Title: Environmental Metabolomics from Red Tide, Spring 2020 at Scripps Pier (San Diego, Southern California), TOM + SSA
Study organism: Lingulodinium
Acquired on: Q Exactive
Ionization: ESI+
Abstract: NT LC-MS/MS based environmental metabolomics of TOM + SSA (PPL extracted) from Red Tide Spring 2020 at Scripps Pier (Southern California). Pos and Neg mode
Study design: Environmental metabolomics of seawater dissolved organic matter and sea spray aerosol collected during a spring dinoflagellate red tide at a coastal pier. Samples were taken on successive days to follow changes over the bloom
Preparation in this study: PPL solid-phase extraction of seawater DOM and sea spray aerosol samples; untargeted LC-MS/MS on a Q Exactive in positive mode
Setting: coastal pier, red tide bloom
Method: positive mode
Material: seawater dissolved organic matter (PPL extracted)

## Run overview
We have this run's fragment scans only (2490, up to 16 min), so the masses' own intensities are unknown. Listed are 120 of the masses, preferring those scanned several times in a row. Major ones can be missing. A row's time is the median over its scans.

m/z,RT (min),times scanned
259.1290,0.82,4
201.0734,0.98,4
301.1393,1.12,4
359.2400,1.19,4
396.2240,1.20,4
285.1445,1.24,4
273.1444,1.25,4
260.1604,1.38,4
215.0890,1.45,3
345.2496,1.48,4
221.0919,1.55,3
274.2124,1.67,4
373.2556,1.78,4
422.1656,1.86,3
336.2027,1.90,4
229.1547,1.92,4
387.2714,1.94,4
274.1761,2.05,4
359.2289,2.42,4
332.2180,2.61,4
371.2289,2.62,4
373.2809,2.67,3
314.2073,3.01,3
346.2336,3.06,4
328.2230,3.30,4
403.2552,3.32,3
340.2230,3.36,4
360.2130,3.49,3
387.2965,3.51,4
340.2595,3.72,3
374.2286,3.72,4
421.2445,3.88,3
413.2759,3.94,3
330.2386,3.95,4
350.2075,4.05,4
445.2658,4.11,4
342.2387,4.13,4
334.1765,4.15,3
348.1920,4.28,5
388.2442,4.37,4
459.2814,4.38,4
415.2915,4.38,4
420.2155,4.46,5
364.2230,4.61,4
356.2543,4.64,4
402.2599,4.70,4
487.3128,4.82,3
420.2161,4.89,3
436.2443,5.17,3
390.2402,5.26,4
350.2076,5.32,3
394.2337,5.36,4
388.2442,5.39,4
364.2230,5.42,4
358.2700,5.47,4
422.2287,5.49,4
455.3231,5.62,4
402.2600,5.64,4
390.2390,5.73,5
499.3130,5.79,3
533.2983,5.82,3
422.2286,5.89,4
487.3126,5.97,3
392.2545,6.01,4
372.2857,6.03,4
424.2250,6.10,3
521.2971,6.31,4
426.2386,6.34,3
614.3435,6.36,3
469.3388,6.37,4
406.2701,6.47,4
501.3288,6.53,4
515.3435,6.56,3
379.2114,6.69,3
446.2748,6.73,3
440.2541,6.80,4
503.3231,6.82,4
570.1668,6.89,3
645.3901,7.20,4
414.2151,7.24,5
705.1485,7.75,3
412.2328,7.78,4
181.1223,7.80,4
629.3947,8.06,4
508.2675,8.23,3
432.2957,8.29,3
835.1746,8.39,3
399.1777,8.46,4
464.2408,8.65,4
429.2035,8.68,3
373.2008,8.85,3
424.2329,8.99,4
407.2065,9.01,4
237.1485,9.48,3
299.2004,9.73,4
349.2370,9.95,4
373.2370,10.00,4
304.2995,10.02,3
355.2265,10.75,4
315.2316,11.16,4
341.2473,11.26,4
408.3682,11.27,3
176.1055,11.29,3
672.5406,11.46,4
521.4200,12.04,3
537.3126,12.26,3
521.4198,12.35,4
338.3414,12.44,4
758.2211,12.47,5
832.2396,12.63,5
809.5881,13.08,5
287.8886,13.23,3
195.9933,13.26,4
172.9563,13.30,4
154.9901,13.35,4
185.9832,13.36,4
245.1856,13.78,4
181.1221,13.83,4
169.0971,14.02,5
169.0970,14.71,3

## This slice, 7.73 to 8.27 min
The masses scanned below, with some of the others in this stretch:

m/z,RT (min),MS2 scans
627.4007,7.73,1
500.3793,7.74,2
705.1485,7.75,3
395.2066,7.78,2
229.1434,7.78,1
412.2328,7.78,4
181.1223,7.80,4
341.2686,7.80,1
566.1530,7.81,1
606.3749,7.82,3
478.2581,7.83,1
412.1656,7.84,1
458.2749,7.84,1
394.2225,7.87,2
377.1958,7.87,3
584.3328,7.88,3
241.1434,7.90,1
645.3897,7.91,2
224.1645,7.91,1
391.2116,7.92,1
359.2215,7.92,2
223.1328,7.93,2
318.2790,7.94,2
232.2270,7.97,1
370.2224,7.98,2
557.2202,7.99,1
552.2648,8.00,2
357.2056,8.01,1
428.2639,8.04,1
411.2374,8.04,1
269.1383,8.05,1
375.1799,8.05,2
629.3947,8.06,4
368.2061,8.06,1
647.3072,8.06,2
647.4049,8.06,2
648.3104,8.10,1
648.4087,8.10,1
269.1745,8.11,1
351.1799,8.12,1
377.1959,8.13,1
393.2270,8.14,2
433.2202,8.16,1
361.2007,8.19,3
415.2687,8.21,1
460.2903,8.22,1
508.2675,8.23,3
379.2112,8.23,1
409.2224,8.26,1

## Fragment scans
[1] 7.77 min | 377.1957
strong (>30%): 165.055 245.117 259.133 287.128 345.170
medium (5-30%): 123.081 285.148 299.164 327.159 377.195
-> Ion formula C21H29O6+; adduct and structure open.
Fragment ions:
123.081 = C8H11O+
165.055 = C9H9O3+
245.117 = C15H17O3+
259.133 = C16H19O3+
285.148 = C18H21O3+ (C3H8O3 lost)
287.128 = C17H19O4+ (C4H10O2 lost)
327.159 = C20H23O4+
345.170 = C20H25O5+ (CH4O lost)
377.195 = precursor

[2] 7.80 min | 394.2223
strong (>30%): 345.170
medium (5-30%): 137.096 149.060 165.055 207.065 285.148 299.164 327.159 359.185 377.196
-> Ion C21H32NO6+, likely [M+NH4]+ of C21H28O6; structure open.
Fragment ions:
137.096 = C9H13O+
149.060 = C9H9O2+
165.055 = C9H9O3+
207.065 = C11H11O4+
285.148 = C18H21O3+
327.159 = C20H23O4+
345.170 = C20H25O5+
359.185 = C21H27O5+ (H2O + NH3 lost)
377.196 = C21H29O6+ (NH3 lost)

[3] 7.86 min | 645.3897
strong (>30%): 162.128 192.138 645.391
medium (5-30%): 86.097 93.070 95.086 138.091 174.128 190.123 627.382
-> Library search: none. Tentative formulas, best first: C39H53N2O6+ 0.67. The first would be C39H52N2O6 as [M+H]+. Under C39H53N2O6+: assigned product ions: 627.382 C39H51N2O5+, 192.138 C12H18NO+, 190.123 C12H16NO+, 174.128 C12H16N+, 162.128 C11H16N+, 138.091 C8H12NO+, 95.086 C7H11+, 93.070 C7H9+, 86.097 C5H12N+. Mass differences fit H2O to 627.382.

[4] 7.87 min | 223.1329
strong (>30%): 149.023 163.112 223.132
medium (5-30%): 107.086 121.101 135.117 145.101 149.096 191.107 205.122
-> Ion C13H19O3+, likely [M+H]+ of C13H18O3; structure open.
Fragment ions:
107.086 = C8H11+
121.101 = C9H13+
135.117 = C10H15+ (C3H4O3 lost)
145.101 = C11H13+ (C2H6O3 lost)
149.096 = C10H13O+ (C3H6O2 lost)
163.112 = C11H15O+ (C2H4O2 lost)
191.107 = C12H15O2+ (CH4O lost)
205.122 = C13H17O2+ (H2O lost)
223.132 = precursor

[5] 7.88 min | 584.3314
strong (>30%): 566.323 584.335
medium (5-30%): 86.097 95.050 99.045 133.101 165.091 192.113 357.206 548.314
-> Ion formula C32H46N3O7+; adduct and structure open.
Possible structures for C32H45N3O7 [M+H]+ (probability):
0.10 CCNC(CCC1=CCNC(N)=C1)COc1cc(C2CC(O)CC(CCc3ccc(O)c(OC)c3)O2)cc(OC)c1O
0.90 not listed
Fragment ions:
86.097 = C5H12N+
95.050 = C6H7O+
99.045 = C5H7O2+
133.101 = C10H13+
165.091 = C10H13O2+
192.113 = C10H14N3O+
357.206 = C22H29O4+
548.314 = C32H42N3O5+ (2 H2O lost)
566.323 = C32H44N3O6+ (H2O lost)
584.335 = precursor

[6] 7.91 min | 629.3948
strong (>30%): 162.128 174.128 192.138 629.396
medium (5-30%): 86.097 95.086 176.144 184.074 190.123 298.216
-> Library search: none. Tentative formulas, best first: C39H53N2O5+ 0.45. Fragments with one fitting formula: 174.128 C12H16N+, 162.128 C11H16N+, 95.086 C7H11+, 86.097 C5H12N+.

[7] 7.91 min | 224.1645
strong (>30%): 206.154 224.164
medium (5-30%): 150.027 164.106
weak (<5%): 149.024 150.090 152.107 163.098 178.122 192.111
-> Ion formula C13H22NO2+; adduct and structure open. A better scan would help confirm this.
Fragment ions:
152.107 = C9H14NO+ (C4H8O lost)
206.154 = C13H20NO+ (H2O lost)
224.164 = precursor

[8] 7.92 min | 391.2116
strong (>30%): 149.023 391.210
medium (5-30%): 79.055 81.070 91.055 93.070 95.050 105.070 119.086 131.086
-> Ion formula C22H31O6+; adduct and structure open. Another ion of the same compound would help confirm this.
Fragment ions:
79.055 = C6H7+
81.070 = C6H9+
91.055 = C7H7+
93.070 = C7H9+
95.050 = C6H7O+
105.070 = C8H9+
119.086 = C9H11+
131.086 = C10H11+
149.023 = C8H5O3+
391.210 = precursor

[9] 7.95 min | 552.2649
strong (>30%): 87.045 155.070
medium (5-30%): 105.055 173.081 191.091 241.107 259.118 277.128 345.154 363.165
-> [M+NH4]+ of C24H38O13, probably CC(O)CC(=O)OC(C)CC(=O)OC(C)CC(=O)OC(C)CC(=O)OC(C)CC(=O)OC(C)CC(=O)O. Likely class: Carboxylic acids and derivatives.
Possible structures for C24H38O13 [M+NH4]+ (probability):
0.76 CC(O)CC(=O)OC(C)CC(=O)OC(C)CC(=O)OC(C)CC(=O)OC(C)CC(=O)OC(C)CC(=O)O
0.24 not listed
Fragment ions:
87.045 = C4H7O2+
105.055 = C4H9O3+
155.070 = C8H11O3+
173.081 = C8H13O4+
191.091 = C8H15O5+
241.107 = C12H17O5+
259.118 = C12H19O6+
277.128 = C12H21O7+
345.154 = C16H25O8+
363.165 = C16H27O9+

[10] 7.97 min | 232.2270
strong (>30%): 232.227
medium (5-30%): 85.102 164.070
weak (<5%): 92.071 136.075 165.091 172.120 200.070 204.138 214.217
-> Ion formula probably C13H30NO2+.

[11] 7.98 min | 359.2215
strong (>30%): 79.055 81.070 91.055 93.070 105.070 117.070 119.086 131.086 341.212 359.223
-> Ion C22H31O4+, likely [M+H]+ of C22H30O4; structure open.
Possible structures for C22H30O4 [M+H]+ (probability):
0.24 Canrenoic acid, CC12CCC(=O)C=C1C=CC1C2CCC2(C)C1CCC2(O)CCC(=O)O
0.04 13-epi-13-J4-NeuroP, CCC1C(=O)C=CC1C=CC(O)CC=CCC=CCC=CCCC(=O)O
0.72 not listed
Fragment ions:
79.055 = C6H7+
81.070 = C6H9+
91.055 = C7H7+
93.070 = C7H9+
105.070 = C8H9+
117.070 = C9H9+
119.086 = C9H11+
131.086 = C10H11+
341.212 = C22H29O3+ (H2O lost)
359.223 = precursor

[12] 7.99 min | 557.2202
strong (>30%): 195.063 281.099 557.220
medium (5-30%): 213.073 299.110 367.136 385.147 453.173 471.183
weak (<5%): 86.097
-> Comes out with scan 9, and together they fit one molecule, C24H38O13, as [M+NH4]+ there and [M+Na]+ here. [M+Na]+ of C24H38O13, probably CC(O)CC(=O)OC(C)CC(=O)OC(C)CC(=O)OC(C)CC(=O)OC(C)CC(=O)OC(C)CC(=O)O. Likely class: Carboxylic acids and derivatives.
Possible structures for C24H38O13 [M+Na]+ (probability):
0.78 CC(O)CC(=O)OC(C)CC(=O)OC(C)CC(=O)OC(C)CC(=O)OC(C)CC(=O)OC(C)CC(=O)O
0.22 not listed
Fragment ions:
195.063 = C8H12NaO4+
213.073 = C8H14NaO5+
281.099 = C12H18NaO6+
299.110 = C12H20NaO7+
367.136 = C16H24NaO8+
385.147 = C16H26NaO9+
453.173 = C20H30NaO10+
557.220 = precursor

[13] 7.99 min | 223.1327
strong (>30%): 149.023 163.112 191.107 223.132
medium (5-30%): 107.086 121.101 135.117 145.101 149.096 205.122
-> Ion formula C13H19O3+; adduct and structure open.
Fragment ions:
107.086 = C8H11+
121.101 = C9H13+
135.117 = C10H15+ (C3H4O3 lost)
145.101 = C11H13+ (C2H6O3 lost)
149.096 = C10H13O+ (C3H6O2 lost)
163.112 = C11H15O+ (C2H4O2 lost)
191.107 = C12H15O2+ (CH4O lost)
205.122 = C13H17O2+ (H2O lost)
223.132 = precursor

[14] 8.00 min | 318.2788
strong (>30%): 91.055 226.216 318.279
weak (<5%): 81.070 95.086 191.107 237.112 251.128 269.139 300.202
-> Ion C21H36NO+, likely [M]+ of C21H36NO; structure open.
Possible structures for C21H36NO [M]+ (probability):
0.18 CC(=O)CCCCCCCCCC[N+](C)(C)Cc1ccccc1 (in silico)
0.82 not listed
Fragment ions:
91.055 = C7H7+
226.216 = C14H28NO+ (C7H8 lost)
318.279 = precursor

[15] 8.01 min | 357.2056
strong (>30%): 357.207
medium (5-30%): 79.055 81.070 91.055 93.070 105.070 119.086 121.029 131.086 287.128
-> Ion formula C22H29O4+; adduct and structure open.
Fragment ions:
79.055 = C6H7+
81.070 = C6H9+
91.055 = C7H7+
93.070 = C7H9+
105.070 = C8H9+
119.086 = C9H11+
121.029 = C7H5O2+
131.086 = C10H11+
287.128 = C17H19O4+ (C5H10 lost)
357.207 = precursor

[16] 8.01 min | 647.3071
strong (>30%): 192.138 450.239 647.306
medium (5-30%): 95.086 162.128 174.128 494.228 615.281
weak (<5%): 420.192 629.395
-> Ion C35H43N4O8+, likely [M+H]+ of C35H42N4O8; structure open. Likely class: Tetrapyrroles and derivatives.
Fragment ions:
95.086 = C7H11+
162.128 = C11H16N+
174.128 = C12H16N+
192.138 = C12H18NO+
450.239 = C26H32N3O4+
494.228 = C27H32N3O6+
615.281 = C34H39N4O7+ (CH4O lost)
647.306 = precursor

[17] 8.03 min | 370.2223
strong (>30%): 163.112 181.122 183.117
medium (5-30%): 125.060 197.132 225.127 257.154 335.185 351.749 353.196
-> Ion C19H32NO6+, likely [M+NH4]+ of C19H28O6; structure open.
Fragment ions:
125.060 = C7H9O2+
163.112 = C11H15O+
181.122 = C11H17O2+
183.117 = C14H15+
197.132 = C15H17+
225.127 = C16H17O+
257.154 = C17H21O2+
335.185 = C19H27O5+ (H2O + NH3 lost)
353.196 = C19H29O6+ (NH3 lost)

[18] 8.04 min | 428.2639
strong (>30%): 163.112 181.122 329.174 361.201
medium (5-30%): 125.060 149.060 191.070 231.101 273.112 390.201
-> Ion C22H38NO7+, likely [M+NH4]+ of C22H34O7; structure open.
Fragment ions:
125.060 = C7H9O2+
149.060 = C9H9O2+
163.112 = C11H15O+
181.122 = C11H17O2+
191.070 = C11H11O3+
231.101 = C14H15O3+
329.174 = C20H25O4+
361.201 = C21H29O5+

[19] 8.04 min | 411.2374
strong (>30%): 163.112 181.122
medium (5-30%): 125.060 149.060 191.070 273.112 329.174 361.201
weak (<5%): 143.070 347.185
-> Ion C22H35O7+, likely [M+H]+ of C22H34O7; structure open.
Fragment ions:
125.060 = C7H9O2+
143.070 = C7H11O3+
149.060 = C9H9O2+
163.112 = C11H15O+
181.122 = C11H17O2+
191.070 = C11H11O3+
329.174 = C20H25O4+
347.185 = C20H27O5+
361.201 = C21H29O5+

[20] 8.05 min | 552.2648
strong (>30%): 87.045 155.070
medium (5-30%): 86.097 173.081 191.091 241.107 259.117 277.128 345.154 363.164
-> Ion formula C24H42NO13+; adduct and structure open. Likely class: Carboxylic acids and derivatives.
Fragment ions:
87.045 = C4H7O2+
155.070 = C8H11O3+
173.081 = C8H13O4+
191.091 = C8H15O5+
241.107 = C12H17O5+
259.117 = C12H19O6+
277.128 = C12H21O7+
345.154 = C16H25O8+

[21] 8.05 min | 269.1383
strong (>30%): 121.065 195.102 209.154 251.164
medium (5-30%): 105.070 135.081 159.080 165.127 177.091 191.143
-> Ion C14H21O5+, likely [M+H]+ of C14H20O5; structure open.
Fragment ions:
105.070 = C8H9+
121.065 = C8H9O+
135.081 = C9H11O+
159.080 = C11H11O+
165.127 = C11H17O+
177.091 = C11H13O2+ (C3H8O3 lost)
191.143 = C13H19O+ (CH2O4 lost)
195.102 = C11H15O3+ (C3H6O2 lost)

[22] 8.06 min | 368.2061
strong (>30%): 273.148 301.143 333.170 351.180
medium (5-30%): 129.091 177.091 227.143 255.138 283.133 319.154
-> Ion C19H30NO6+, likely [M+NH4]+ of C19H26O6; structure open.
Fragment ions:
129.091 = C7H13O2+
177.091 = C11H13O2+
227.143 = C16H19O+
255.138 = C17H19O2+
273.148 = C17H21O3+
283.133 = C18H19O3+
301.143 = C18H21O4+
333.170 = C19H25O5+ (H2O + NH3 lost)
351.180 = C19H27O6+ (NH3 lost)

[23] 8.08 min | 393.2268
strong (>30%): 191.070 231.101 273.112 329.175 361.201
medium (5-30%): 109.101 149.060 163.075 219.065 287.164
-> Ion C22H33O6+, likely [M+H]+ of C22H32O6; structure open.
Fragment ions:
109.101 = C8H13+
149.060 = C9H9O2+
163.075 = C10H11O2+
191.070 = C11H11O3+
219.065 = C12H11O4+
231.101 = C14H15O3+
329.175 = C20H25O4+
361.201 = C21H29O5+ (CH4O lost)

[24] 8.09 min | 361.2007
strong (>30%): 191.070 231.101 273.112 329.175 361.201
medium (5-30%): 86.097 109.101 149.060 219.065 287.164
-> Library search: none. No formula scored well. Mass differences fit CH4O to 329.175. Fragments with one fitting formula: 109.101 C8H13+, 86.097 C5H12N+.

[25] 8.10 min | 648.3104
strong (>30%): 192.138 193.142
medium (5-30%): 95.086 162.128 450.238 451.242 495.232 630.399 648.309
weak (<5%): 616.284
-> Ion C35H43N4O8+, likely [M+H]+ of C35H42N4O8; structure open. Likely class: Tetrapyrroles and derivatives. What was isolated is the M+1 isotope of that ion.

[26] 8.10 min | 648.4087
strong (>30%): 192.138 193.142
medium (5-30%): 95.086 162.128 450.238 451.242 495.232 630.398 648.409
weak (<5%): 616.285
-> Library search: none. No formula scored well. Fragments with one fitting formula: 162.128 C11H16N+, 95.086 C7H11+.

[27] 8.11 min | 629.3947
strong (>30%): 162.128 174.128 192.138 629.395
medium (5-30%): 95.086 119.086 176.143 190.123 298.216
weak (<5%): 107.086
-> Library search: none. Tentative formulas, best first: C39H53N2O5+ 0.43. Fragments with one fitting formula: 174.128 C12H16N+, 162.128 C11H16N+, 119.086 C9H11+, 107.086 C8H11+, 95.086 C7H11+.

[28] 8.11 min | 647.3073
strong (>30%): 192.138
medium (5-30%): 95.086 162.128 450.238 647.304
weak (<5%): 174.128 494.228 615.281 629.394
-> Ion C35H43N4O8+, likely [M+H]+ of C35H42N4O8; structure open. Likely class: Tetrapyrroles and derivatives.
Fragment ions:
95.086 = C7H11+
162.128 = C11H16N+
174.128 = C12H16N+
192.138 = C12H18NO+
450.238 = C23H34N2O7+•
494.228 = C27H32N3O6+
647.304 = precursor

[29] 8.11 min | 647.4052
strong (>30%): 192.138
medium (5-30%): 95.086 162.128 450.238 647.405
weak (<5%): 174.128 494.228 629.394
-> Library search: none. Tentative formulas, best first: C39H55N2O6+ 0.45. Fragments with one fitting formula: 162.128 C11H16N+, 95.086 C7H11+.

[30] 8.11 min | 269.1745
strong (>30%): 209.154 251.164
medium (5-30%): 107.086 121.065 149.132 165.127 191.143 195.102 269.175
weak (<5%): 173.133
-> Ion formula C15H25O4+; adduct and structure open.
Fragment ions:
107.086 = C8H11+
121.065 = C8H9O+
149.132 = C11H17+
165.127 = C11H17O+
173.133 = C13H17+
191.143 = C13H19O+ (C2H6O3 lost)
195.102 = C11H15O3+ (C4H10O lost)
209.154 = C13H21O2+ (C2H4O2 lost)
251.164 = C15H23O3+ (H2O lost)
269.175 = precursor

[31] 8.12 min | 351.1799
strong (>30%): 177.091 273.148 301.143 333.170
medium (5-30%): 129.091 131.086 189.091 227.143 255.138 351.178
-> Comes out with scan 22, and the two masses fit one molecule, C19H26O6, as [M+NH4]+ there and [M+H]+ here. The ion is then C19H27O6+.
Fragment ions:
129.091 = C7H13O2+
131.086 = C10H11+
177.091 = C11H13O2+
189.091 = C12H13O2+
227.143 = C16H19O+
255.138 = C17H19O2+
273.148 = C17H21O3+ (C2H6O3 lost)
301.143 = C18H21O4+
333.170 = C19H25O5+ (H2O lost)
351.178 = precursor

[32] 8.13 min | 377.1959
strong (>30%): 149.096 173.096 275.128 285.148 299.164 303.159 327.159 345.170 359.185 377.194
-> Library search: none. No formula scored well. Mass differences fit H2O to 359.185, CH4O to 345.170. Fragments with one fitting formula: 173.096 C12H13O+, 149.096 C10H13O+.

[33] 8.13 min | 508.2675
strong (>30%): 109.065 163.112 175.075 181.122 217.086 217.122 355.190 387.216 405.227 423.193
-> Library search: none. No formula scored well. Fragments with one fitting formula: 163.112 C11H15O+, 109.065 C7H9O+.

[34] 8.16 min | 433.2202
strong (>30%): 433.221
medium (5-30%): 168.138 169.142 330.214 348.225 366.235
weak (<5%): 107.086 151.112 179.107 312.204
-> Ion C22H34NaO7+, likely [M+Na]+ of C22H34O7; structure open. Another ion of the same compound would help confirm this.
Fragment ions:
107.086 = C8H11+
151.112 = C10H15O+
179.107 = C11H15O2+
433.221 = precursor

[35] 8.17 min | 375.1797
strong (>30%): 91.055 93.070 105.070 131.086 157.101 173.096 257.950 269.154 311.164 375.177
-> Ion formula probably C21H27O6+.
Fragment ions:
91.055 = C7H7+
93.070 = C7H9+
105.070 = C8H9+
131.086 = C10H11+
157.101 = C12H13+
173.096 = C12H13O+
269.154 = C18H21O2+
311.164 = C20H23O3+ (CH2O2 + H2O lost)
375.177 = precursor

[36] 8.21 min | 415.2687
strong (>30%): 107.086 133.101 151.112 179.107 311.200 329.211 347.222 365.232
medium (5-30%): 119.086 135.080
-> Ion C22H39O7+, likely [M+H]+ of C22H38O7; structure open.
Fragment ions:
107.086 = C8H11+
119.086 = C9H11+
133.101 = C10H13+
135.080 = C9H11O+
151.112 = C10H15O+
179.107 = C11H15O2+
311.200 = C21H27O2+
329.211 = C21H29O3+
347.222 = C21H31O4+
365.232 = C21H33O5+

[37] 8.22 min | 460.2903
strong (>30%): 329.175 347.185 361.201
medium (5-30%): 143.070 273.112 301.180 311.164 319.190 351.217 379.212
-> Ion formula probably C23H42NO8+.
Fragment ions:
143.070 = C7H11O3+
329.175 = C20H25O4+
347.185 = C20H27O5+
351.217 = C20H31O5+
361.201 = C21H29O5+
379.212 = C21H31O6+

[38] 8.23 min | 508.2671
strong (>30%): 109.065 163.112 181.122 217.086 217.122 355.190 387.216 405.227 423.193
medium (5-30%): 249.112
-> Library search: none. No formula scored well. Fragments with one fitting formula: 163.112 C11H15O+, 109.065 C7H9O+.

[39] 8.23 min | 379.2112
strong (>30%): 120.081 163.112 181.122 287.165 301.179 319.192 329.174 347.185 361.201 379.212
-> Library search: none. No formula scored well. Mass differences fit H2O to 361.201, CH4O to 347.185, C2H4O2 to 319.192. Fragments with one fitting formula: 163.112 C11H15O+.

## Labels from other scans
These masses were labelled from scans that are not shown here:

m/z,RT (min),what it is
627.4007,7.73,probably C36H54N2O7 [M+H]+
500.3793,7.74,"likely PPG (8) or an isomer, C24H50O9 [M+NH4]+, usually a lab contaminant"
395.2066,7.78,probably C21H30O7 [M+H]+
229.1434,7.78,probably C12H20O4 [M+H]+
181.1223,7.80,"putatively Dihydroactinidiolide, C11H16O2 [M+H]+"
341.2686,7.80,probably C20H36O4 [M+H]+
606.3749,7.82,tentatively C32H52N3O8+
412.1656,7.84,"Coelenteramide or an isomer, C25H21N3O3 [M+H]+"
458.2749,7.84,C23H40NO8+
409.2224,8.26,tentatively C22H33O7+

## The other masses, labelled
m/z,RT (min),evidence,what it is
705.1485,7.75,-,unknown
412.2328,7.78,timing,probably [M+NH4]+ of the molecule that gives 395.2066 (C21H30O7)
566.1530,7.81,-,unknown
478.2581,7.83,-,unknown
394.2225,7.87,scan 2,probably C21H28O6 [M+NH4]+
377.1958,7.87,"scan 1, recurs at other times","C21H29O6+ (perhaps background, or a peak's tail)"
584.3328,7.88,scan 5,C32H46N3O7+
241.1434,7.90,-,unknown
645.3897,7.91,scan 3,unknown
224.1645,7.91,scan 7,probably C13H22NO2+
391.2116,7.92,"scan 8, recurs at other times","probably C22H31O6+ (perhaps background, or a peak's tail)"
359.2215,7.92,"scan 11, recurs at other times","probably C22H30O4 [M+H]+ (perhaps background, or a peak's tail)"
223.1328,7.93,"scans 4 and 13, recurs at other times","probably C13H18O3 [M+H]+ (perhaps background, or a peak's tail)"
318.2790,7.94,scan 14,probably C21H36NO [M]+
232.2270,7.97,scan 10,tentatively C13H30NO2+
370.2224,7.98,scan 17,probably C19H28O6 [M+NH4]+
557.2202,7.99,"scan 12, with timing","probably [M+Na]+ of the molecule that gives 552.2648 (C24H38O13), usually a lab contaminant"
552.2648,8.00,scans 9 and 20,"likely CC(O)CC(=O)OC(C)CC(=O)OC(C)CC(=O)OC(C)CC(=O)OC(C)CC(=O)OC(C)CC(=O)O, C24H38O13 [M+NH4]+, usually a lab contaminant"
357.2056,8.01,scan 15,C22H29O4+
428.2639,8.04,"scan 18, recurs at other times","probably C22H34O7 [M+NH4]+ (perhaps background, or a peak's tail)"
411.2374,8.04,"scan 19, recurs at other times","probably C22H34O7 [M+H]+ (perhaps background, or a peak's tail)"
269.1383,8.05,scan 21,probably C14H20O5 [M+H]+
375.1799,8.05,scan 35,tentatively C21H27O6+
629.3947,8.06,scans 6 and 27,unknown
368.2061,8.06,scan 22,probably C19H26O6 [M+NH4]+
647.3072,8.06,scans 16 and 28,probably C35H42N4O8 [M+H]+
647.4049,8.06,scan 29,unknown
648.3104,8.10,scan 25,perhaps an isotope peak of C35H43N4O8+
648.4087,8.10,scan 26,unknown
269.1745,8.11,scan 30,C15H25O4+
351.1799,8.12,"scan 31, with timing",probably [M+H]+ of the molecule that gives 368.2061 (C19H26O6)
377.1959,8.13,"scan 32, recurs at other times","unknown (perhaps background, or a peak's tail)"
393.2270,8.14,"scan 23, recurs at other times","probably C22H32O6 [M+H]+ (perhaps background, or a peak's tail)"
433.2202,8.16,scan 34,probably C22H34O7 [M+Na]+
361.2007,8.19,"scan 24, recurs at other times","unknown (perhaps background, or a peak's tail)"
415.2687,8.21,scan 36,probably C22H38O7 [M+H]+
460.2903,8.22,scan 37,tentatively C23H42NO8+
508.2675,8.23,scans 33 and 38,unknown
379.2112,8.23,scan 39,unknown

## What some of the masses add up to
- At 7.78 min, 2 masses probably come from one molecule, C21H30O7: 395.2066 [M+H]+ and 412.2328 [M+NH4]+.
- At 8.00 min, 2 masses probably come from one molecule, likely CC(O)CC(=O)OC(C)CC(=O)OC(C)CC(=O)OC(C)CC(=O)OC(C)CC(=O)OC(C)CC(=O)O (C24H38O13), usually a lab contaminant: 552.2648 [M+NH4]+ and 557.2202 [M+Na]+.
- At 8.06 min, 2 masses probably come from one molecule, C19H26O6: 368.2061 [M+NH4]+ and 351.1799 [M+H]+.